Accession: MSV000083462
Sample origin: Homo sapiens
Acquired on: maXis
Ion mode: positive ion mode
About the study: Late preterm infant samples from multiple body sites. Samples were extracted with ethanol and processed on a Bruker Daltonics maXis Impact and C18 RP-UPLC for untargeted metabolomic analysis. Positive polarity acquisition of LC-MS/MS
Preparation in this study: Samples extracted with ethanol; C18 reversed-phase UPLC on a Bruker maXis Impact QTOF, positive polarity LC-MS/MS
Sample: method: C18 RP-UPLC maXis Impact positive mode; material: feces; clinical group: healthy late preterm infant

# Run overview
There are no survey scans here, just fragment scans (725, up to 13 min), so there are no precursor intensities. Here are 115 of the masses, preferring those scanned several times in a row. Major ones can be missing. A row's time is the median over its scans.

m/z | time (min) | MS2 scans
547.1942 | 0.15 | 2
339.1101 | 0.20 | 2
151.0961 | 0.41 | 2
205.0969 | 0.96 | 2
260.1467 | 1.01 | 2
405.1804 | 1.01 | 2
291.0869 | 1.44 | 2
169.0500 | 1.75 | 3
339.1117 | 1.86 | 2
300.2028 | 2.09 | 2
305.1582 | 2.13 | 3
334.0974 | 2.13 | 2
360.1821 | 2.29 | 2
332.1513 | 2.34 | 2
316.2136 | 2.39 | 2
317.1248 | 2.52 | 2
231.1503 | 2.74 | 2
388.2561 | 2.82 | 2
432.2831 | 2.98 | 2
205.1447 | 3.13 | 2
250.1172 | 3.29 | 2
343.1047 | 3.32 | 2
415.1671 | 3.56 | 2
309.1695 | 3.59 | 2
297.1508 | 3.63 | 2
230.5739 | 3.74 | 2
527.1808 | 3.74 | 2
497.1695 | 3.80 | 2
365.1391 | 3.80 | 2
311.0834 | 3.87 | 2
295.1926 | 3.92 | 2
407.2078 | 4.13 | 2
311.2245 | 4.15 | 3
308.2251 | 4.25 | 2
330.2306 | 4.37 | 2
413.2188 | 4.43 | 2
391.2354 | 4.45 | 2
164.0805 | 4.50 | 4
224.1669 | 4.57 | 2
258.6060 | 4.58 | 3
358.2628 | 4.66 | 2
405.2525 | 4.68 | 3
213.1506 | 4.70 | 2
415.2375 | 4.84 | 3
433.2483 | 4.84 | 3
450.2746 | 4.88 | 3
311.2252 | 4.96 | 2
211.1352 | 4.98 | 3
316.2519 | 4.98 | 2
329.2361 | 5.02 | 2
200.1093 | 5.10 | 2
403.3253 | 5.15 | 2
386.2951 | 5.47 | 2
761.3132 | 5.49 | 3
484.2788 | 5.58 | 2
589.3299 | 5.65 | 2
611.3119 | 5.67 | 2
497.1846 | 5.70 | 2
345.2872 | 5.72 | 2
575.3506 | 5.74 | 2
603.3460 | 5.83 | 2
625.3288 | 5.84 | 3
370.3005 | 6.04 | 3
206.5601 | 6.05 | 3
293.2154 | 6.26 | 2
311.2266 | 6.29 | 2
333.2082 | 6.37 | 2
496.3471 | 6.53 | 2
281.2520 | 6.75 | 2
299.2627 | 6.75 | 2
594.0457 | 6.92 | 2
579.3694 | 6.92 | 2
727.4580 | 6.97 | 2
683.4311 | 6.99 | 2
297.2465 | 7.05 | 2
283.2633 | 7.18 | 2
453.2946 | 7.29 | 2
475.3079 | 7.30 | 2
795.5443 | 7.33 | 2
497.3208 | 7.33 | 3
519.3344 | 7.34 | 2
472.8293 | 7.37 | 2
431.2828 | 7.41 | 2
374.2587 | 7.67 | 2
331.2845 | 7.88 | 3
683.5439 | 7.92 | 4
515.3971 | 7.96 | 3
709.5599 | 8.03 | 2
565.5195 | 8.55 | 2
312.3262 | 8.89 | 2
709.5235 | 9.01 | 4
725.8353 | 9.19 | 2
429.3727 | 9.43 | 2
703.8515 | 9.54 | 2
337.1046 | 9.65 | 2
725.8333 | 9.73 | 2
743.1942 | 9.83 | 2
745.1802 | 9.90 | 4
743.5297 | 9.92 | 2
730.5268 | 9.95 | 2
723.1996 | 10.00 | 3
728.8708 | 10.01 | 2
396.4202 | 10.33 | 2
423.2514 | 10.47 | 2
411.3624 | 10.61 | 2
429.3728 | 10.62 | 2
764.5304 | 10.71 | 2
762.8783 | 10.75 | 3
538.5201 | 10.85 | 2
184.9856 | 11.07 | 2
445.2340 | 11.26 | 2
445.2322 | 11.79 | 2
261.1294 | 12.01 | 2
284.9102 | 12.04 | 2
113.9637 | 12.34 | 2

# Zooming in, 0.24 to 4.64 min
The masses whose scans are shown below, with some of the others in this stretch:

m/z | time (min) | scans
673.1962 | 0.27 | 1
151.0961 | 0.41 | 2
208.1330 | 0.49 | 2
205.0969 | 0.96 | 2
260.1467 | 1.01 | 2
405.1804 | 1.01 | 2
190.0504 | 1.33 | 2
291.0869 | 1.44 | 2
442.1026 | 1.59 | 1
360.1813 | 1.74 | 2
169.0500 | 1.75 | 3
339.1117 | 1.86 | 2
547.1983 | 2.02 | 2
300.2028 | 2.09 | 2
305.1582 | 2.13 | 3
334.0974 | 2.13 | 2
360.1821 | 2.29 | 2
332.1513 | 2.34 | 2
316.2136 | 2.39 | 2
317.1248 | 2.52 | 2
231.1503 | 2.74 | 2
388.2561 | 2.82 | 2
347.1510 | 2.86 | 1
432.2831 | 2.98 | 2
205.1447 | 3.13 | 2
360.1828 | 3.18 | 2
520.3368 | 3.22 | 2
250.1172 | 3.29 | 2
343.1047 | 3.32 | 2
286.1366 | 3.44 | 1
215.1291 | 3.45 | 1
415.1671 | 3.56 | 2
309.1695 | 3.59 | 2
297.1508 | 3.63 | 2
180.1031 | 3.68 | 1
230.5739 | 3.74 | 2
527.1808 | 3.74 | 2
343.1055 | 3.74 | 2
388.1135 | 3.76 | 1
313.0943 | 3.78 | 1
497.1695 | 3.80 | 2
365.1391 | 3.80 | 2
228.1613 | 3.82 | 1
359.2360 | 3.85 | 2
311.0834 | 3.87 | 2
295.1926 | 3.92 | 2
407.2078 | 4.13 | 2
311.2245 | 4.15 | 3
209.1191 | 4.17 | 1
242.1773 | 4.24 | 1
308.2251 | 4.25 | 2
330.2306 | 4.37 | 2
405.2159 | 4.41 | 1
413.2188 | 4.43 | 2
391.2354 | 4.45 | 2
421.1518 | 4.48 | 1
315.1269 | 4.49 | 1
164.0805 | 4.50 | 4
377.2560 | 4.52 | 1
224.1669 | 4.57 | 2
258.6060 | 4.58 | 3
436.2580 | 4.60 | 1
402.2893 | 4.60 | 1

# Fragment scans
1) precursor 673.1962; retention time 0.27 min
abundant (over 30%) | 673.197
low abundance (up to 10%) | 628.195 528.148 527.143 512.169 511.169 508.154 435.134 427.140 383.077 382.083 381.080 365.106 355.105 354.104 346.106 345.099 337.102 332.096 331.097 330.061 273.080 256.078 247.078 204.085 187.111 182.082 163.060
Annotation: Tentative composition C27H38NaO18+. (p = 0.55).
Peak assignments: 673.197: C27H38NaO18+ precursor | 383.077: C11H20NaO13+ | 273.080: C8H17O10+ | 163.060: C6H11O5+

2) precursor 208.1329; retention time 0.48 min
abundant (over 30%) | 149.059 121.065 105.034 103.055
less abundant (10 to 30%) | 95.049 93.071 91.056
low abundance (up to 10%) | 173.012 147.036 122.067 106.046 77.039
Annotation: The ion is C12H18NO2+. (p = 1.00).
Peak assignments: 149.059: C9H9O2+ | 121.065: C8H9O+ | 105.034: C7H5O+ | 103.055: C8H7+ | 95.049: C6H7O+ | 93.071: C7H9+ | 91.056: C7H7+ | 77.039: C6H5+

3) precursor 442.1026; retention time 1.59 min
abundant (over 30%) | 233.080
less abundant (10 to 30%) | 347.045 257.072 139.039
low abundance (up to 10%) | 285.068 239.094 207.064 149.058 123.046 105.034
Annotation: Formula candidates: C18H20NO12+, score 0.29.

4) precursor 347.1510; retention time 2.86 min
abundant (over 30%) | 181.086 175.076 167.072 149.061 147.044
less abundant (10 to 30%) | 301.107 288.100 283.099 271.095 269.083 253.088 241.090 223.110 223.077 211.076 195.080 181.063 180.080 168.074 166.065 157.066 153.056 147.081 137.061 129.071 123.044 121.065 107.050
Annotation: Likely formula C19H22O6 ([M+H]+, ion C19H23O6+). (p = 0.95).
Peak assignments: 301.107: C17H17O5+ | 283.099: C17H15O4+ | 271.095: C16H15O4+ | 269.083: C16H13O4+ | 253.088: C16H13O3+ | 241.090: C15H13O3+ | 211.076: C14H11O2+ | 195.080: C14H11O+ | 181.086: C10H13O3+ | 175.076: C11H11O2+ | 167.072: C9H11O3+ | 157.066: C11H9O+ | 153.056: C8H9O3+ | 149.061: C9H9O2+ | 147.081: C10H11O+ | 147.044: C9H7O2+ | 137.061: C8H9O2+ | 129.071: C10H9+ | 123.044: C7H7O2+ | 121.065: C8H9O+ | 107.050: C7H7O+

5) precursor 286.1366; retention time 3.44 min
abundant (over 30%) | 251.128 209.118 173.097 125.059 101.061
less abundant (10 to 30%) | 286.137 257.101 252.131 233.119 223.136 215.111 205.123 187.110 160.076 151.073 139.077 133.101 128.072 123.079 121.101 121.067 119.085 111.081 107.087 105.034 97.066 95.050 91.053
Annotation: Low-mass fragments fit 107.087 C8H11+.

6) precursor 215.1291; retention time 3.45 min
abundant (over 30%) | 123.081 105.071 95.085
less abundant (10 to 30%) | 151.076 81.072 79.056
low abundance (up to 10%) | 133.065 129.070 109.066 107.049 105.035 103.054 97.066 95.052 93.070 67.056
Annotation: Likely formula C11H18O4 ([M+H]+, ion C11H19O4+). (p = 0.98).
Peak assignments: 151.076: C9H11O2+ | 133.065: C9H9O+ | 123.081: C8H11O+ | 109.066: C7H9O+ | 107.049: C7H7O+ | 105.071: C8H9+ | 105.035: C7H5O+ | 95.085: C7H11+ | 93.070: C7H9+ | 81.072: C6H9+ | 79.056: C6H7+ | 67.056: C5H7+

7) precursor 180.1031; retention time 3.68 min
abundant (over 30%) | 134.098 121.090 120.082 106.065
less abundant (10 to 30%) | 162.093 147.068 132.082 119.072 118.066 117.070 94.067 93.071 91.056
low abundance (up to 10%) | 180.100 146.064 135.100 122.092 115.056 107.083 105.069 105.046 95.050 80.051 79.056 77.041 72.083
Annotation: Likely formula C10H13NO2 ([M+H]+, ion C10H14NO2+). (p = 0.90).
Peak assignments: 162.093: C10H12NO+ | 134.098: C9H12N+ | 132.082: C9H10N+ | 120.082: C8H10N+ | 118.066: C8H8N+ | 117.070: C9H9+ | 115.056: C9H7+ | 106.065: C7H8N+ | 105.069: C8H9+ | 95.050: C6H7O+ | 94.067: C6H8N+ | 93.071: C7H9+ | 91.056: C7H7+ | 80.051: C5H6N+ | 79.056: C6H7+ | 77.041: C6H5+ | 72.083: C4H10N+

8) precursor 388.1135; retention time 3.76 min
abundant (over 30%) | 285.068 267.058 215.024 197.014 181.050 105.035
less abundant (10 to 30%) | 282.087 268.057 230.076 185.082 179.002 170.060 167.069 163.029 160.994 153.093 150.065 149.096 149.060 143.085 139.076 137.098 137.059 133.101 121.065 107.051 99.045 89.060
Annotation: Low-mass fragments fit 137.098 C9H13O+, 89.060 C4H9O2+.

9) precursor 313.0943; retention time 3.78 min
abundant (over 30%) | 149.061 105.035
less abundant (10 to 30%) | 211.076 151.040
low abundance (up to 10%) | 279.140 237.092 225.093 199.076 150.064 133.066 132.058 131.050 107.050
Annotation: Likely formula C14H16O8 ([M+H]+, ion C14H17O8+). (p = 0.70).
Peak assignments: 199.076: C13H11O2+ | 151.040: C8H7O3+ | 149.061: C9H9O2+ | 133.066: C9H9O+ | 105.035: C7H5O+

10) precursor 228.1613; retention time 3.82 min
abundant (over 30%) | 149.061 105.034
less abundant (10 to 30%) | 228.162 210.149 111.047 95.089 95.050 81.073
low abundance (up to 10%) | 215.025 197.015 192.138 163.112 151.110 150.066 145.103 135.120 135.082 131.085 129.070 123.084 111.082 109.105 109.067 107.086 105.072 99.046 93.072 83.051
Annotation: The ion is C12H22NO3+. (p = 0.97).
Peak assignments: 228.162: C12H22NO3+ precursor | 210.149: C12H20NO2+ | 192.138: C12H18NO+ | 163.112: C11H15O+ | 145.103: C11H13+ | 135.082: C9H11O+ | 131.085: C10H11+ | 129.070: C10H9+ | 111.082: C7H11O+ | 107.086: C8H11+ | 105.072: C8H9+ | 105.034: C7H5O+ | 99.046: C5H7O2+ | 95.050: C6H7O+ | 83.051: C5H7O+

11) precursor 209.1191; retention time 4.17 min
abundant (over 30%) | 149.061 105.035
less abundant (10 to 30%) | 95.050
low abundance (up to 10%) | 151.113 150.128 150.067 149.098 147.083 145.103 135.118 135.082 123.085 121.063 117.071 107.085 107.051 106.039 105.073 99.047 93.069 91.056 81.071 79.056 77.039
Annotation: Likely formula C12H16O3 ([M+H]+, ion C12H17O3+). (p = 0.98). Likely class: Benzene and substituted derivatives.
Chance of each structure for C12H16O3 [M+H]+: 2-propoxyethyl benzoate, CCCOCCOC(=O)c1ccccc1 33% | 2-propan-2-yloxyethyl benzoate, CC(C)OCCOC(=O)c1ccccc1 9% | other 58%
Peak assignments: 149.098: C10H13O+ | 149.061: C9H9O2+ | 105.035: C7H5O+ | 95.050: C6H7O+ | 93.069: C7H9+ | 91.056: C7H7+ | 81.071: C6H9+ | 79.056: C6H7+ | 77.039: C6H5+

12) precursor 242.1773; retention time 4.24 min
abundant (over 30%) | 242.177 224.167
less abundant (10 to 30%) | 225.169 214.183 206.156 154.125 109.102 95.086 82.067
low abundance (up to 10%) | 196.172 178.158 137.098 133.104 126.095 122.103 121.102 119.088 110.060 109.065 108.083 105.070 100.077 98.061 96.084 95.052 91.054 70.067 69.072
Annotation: Likely formula C13H23NO3 ([M+H]+, ion C13H24NO3+). (p = 0.76).
Peak assignments: 242.177: C13H24NO3+ precursor | 224.167: C13H22NO2+ | 214.183: C12H24NO2+ | 206.156: C13H20NO+ | 196.172: C12H22NO+ | 178.158: C12H20N+ | 154.125: C9H16NO+ | 137.098: C9H13O+ | 121.102: C9H13+ | 119.088: C9H11+ | 110.060: C6H8NO+ | 109.102: C8H13+ | 109.065: C7H9O+ | 108.083: C7H10N+ | 105.070: C8H9+ | 100.077: C5H10NO+ | 98.061: C5H8NO+ | 95.086: C7H11+ | 91.054: C7H7+ | 82.067: C5H8N+ | 69.072: C5H9+

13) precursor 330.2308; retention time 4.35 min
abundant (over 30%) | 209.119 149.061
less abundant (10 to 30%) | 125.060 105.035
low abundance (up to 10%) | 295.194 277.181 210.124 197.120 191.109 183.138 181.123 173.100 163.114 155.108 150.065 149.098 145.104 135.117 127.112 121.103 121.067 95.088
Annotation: Likely formula C17H28O5 ([M+NH4]+, ion C17H32NO5+). A better scan would help confirm this. (p = 0.76).
Peak assignments: 181.123: C11H17O2+ | 155.108: C9H15O2+ | 149.098: C10H13O+ | 149.061: C9H9O2+ | 127.112: C8H15O+ | 125.060: C7H9O2+ | 105.035: C7H5O+

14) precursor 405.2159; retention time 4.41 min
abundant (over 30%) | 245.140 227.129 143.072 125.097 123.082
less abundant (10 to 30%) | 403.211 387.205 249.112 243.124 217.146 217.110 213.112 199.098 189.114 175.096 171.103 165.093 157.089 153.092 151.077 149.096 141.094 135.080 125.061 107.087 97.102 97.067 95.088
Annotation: Tentative composition C19H33O9+.
Peak assignments: 387.205: C19H31O8+ | 245.140: C12H21O5+ | 243.124: C12H19O5+ | 227.129: C12H19O4+ | 217.146: C11H21O4+ | 217.110: C10H17O5+ | 213.112: C11H17O4+ | 199.098: C10H15O4+ | 189.114: C9H17O4+ | 175.096: C8H15O4+ | 171.103: C9H15O3+ | 165.093: C10H13O2+ | 153.092: C9H13O2+ | 151.077: C9H11O2+ | 149.096: C10H13O+ | 143.072: C7H11O3+ | 135.080: C9H11O+ | 125.097: C8H13O+ | 125.061: C7H9O2+ | 123.082: C8H11O+ | 107.087: C8H11+ | 97.102: C7H13+ | 97.067: C6H9O+ | 95.088: C7H11+

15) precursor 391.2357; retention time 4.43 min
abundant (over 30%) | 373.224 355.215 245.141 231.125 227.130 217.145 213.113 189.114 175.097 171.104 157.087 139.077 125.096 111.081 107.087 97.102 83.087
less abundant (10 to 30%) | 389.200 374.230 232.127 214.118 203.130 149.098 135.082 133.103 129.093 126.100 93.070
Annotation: Tentative composition C19H35O8+.
Peak assignments: 373.224: C19H33O7+ | 355.215: C19H31O6+ | 245.141: C12H21O5+ | 231.125: C11H19O5+ | 227.130: C12H19O4+ | 217.145: C11H21O4+ | 213.113: C11H17O4+ | 203.130: C10H19O4+ | 189.114: C9H17O4+ | 175.097: C8H15O4+ | 157.087: C8H13O3+ | 149.098: C10H13O+ | 139.077: C8H11O2+ | 135.082: C9H11O+ | 133.103: C10H13+ | 129.093: C7H13O2+ | 125.096: C8H13O+ | 111.081: C7H11O+ | 107.087: C8H11+ | 97.102: C7H13+ | 93.070: C7H9+ | 83.087: C6H11+

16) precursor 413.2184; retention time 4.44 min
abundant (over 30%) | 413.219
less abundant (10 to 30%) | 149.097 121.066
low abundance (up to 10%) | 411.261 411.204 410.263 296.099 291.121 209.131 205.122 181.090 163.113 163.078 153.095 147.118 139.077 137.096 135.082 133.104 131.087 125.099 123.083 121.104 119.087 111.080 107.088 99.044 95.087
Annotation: Tentative composition C21H33O8+. A better scan would help confirm this. (p = 0.77).
Peak assignments: 413.219: C21H33O8+ precursor | 209.131: C16H17+ | 205.122: C13H17O2+ | 163.113: C11H15O+ | 163.078: C10H11O2+ | 149.097: C10H13O+ | 147.118: C11H15+ | 139.077: C8H11O2+ | 137.096: C9H13O+ | 135.082: C9H11O+ | 131.087: C10H11+ | 123.083: C8H11O+ | 121.066: C8H9O+ | 119.087: C9H11+ | 111.080: C7H11O+ | 99.044: C5H7O2+ | 95.087: C7H11+

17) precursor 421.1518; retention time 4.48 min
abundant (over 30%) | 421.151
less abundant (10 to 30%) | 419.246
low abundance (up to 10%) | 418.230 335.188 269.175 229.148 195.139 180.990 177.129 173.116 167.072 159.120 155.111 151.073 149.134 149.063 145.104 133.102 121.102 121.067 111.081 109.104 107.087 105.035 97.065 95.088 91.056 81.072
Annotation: Tentative composition C19H26NaO9+. A better scan would help confirm this.

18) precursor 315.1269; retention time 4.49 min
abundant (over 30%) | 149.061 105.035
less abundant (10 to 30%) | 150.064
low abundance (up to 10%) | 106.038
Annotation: Likely Diethylene glycol dibenzoate, O=C(OCCOCCOC(=O)c1ccccc1)c1ccccc1 or a close isomer (C18H18O5, [M+H]+). (p = 0.89).
Chance of each structure for C18H18O5 [M+H]+: Diethylene glycol dibenzoate, O=C(OCCOCCOC(=O)c1ccccc1)c1ccccc1 48% | other 52%
Peak assignments: 149.061: C9H9O2+ | 105.035: C7H5O+

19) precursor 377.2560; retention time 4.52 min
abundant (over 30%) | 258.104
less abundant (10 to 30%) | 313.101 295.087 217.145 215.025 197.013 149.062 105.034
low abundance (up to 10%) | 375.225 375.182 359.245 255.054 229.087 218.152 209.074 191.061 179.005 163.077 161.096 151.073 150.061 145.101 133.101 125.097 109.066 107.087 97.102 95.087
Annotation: Tentative composition C19H37O7+. A better scan would help confirm this. Some main peaks are unassigned, so the spectrum may be mixed.

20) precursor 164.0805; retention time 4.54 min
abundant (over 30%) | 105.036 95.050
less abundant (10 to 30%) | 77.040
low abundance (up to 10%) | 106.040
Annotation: The ion is C10H11O2+. The selected precursor is its M+1 isotope peak.

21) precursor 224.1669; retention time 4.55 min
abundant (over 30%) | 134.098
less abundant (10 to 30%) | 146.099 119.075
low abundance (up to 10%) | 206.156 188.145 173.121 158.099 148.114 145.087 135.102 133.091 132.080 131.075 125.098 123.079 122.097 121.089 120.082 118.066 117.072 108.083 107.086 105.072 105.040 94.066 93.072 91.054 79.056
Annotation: Likely formula C13H21NO2 ([M+H]+, ion C13H22NO2+). A better scan would help confirm this. (p = 0.80).
Peak assignments: 206.156: C13H20NO+ | 134.098: C9H12N+ | 122.097: C8H12N+ | 120.082: C8H10N+ | 107.086: C8H11+ | 93.072: C7H9+ | 91.054: C7H7+

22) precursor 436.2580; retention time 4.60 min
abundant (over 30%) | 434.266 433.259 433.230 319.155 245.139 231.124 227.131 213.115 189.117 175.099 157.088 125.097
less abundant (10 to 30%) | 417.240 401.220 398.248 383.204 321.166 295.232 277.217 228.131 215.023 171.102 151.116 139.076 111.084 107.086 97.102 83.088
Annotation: The ion is C20H38NO9+. (p = 0.97).
Peak assignments: 401.220: C20H33O8+ | 383.204: C20H31O7+ | 319.155: C18H23O5+ | 277.217: C18H29O2+ | 245.139: C12H21O5+ | 231.124: C11H19O5+ | 171.102: C9H15O3+ | 157.088: C8H13O3+ | 139.076: C8H11O2+ | 125.097: C8H13O+ | 107.086: C8H11+ | 97.102: C7H13+ | 83.088: C6H11+

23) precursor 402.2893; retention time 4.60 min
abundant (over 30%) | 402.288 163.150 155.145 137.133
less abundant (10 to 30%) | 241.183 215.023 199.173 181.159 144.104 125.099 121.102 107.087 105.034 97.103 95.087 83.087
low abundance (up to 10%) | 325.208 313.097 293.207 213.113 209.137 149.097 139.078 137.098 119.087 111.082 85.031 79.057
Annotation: Likely formula C21H39NO6 ([M+H]+, ion C21H40NO6+). A better scan would help confirm this. (p = 0.82).
Peak assignments: 402.288: C21H40NO6+ precursor | 241.183: C14H25O3+ | 213.113: C11H17O4+ | 209.137: C9H21O5+ | 181.159: C12H21O+ | 163.150: C12H19+ | 155.145: C10H19O+ | 149.097: C10H13O+ | 144.104: C7H14NO2+ | 137.133: C10H17+ | 137.098: C9H13O+ | 121.102: C9H13+ | 119.087: C9H11+ | 111.082: C7H11O+ | 107.087: C8H11+ | 105.034: C7H5O+ | 97.103: C7H13+ | 95.087: C7H11+ | 83.087: C6H11+

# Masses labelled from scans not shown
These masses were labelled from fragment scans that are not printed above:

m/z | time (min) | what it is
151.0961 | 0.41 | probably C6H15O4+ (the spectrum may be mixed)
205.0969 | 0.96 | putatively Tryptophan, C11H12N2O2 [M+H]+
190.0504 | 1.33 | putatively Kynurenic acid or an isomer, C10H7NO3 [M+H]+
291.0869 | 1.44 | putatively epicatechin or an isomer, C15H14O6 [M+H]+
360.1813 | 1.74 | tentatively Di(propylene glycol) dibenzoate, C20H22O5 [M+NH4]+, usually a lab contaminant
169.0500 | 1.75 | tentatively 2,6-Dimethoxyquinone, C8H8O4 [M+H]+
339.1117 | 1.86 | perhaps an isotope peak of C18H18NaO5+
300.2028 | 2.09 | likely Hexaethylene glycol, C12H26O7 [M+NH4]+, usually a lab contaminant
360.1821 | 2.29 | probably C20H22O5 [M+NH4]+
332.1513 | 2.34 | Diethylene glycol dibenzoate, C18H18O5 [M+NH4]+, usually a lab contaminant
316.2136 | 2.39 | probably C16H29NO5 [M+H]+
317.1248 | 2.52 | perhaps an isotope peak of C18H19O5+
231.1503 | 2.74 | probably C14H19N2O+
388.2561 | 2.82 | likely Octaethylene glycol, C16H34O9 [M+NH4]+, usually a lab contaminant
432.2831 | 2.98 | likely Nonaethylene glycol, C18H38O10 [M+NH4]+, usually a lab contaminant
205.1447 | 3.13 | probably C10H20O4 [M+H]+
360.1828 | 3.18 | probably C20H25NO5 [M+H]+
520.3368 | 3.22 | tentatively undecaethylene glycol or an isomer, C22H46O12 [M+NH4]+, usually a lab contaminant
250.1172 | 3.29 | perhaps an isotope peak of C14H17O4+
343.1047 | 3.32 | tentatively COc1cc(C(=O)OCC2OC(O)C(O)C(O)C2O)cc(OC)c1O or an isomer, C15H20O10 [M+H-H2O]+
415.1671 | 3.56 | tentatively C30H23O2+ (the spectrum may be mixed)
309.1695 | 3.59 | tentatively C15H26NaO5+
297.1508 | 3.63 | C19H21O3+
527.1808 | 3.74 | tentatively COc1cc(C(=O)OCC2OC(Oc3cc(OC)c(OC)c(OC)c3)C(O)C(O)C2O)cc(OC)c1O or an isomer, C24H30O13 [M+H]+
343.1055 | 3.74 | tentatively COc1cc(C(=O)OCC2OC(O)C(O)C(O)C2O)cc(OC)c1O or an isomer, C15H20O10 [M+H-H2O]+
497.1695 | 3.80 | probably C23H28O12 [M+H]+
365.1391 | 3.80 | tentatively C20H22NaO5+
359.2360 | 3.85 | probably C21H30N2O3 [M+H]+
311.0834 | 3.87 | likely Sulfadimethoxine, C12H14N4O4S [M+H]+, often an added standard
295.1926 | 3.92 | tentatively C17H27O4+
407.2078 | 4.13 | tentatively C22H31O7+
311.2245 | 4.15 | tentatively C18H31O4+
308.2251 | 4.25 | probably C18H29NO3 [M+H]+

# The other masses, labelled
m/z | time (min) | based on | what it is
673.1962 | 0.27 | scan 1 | tentatively C27H38NaO18+
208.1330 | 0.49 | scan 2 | C12H18NO2+
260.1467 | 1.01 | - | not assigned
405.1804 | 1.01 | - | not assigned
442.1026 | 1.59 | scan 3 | not assigned
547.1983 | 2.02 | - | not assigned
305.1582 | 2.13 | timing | probably [M+Na]+ of the molecule that gives 300.2028 (likely Hexaethylene glycol), usually a lab contaminant
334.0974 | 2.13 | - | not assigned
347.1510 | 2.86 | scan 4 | probably C19H22O6 [M+H]+
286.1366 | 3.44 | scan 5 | not assigned
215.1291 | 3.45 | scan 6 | probably C11H18O4 [M+H]+
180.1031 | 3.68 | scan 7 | probably C10H13NO2 [M+H]+
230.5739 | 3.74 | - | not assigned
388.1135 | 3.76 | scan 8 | not assigned
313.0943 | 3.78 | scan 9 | probably C14H16O8 [M+H]+
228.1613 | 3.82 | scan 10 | C12H22NO3+
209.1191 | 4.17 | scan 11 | probably C12H16O3 [M+H]+
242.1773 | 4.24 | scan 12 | probably C13H23NO3 [M+H]+
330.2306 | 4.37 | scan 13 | probably C17H28O5 [M+NH4]+
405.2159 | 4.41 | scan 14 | tentatively C19H33O9+
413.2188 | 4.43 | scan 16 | tentatively C21H33O8+
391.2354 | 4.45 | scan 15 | tentatively C19H35O8+
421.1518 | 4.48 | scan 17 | tentatively C19H26NaO9+
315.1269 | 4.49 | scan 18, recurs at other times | likely Diethylene glycol dibenzoate or an isomer, C18H18O5 [M+H]+, usually a lab contaminant (perhaps background, or a peak's tail)
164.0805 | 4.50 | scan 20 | perhaps an isotope peak of C10H11O2+
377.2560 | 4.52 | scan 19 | tentatively C19H37O7+ (the spectrum may be mixed)
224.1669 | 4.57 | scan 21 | probably C13H21NO2 [M+H]+
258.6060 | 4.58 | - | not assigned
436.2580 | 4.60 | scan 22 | C20H38NO9+
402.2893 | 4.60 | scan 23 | probably C21H39NO6 [M+H]+

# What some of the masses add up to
- At 2.09 min, 2 masses probably come from one molecule, likely Hexaethylene glycol (C12H26O7), usually a lab contaminant: 300.2028 [M+NH4]+ and 305.1582 [M+Na]+.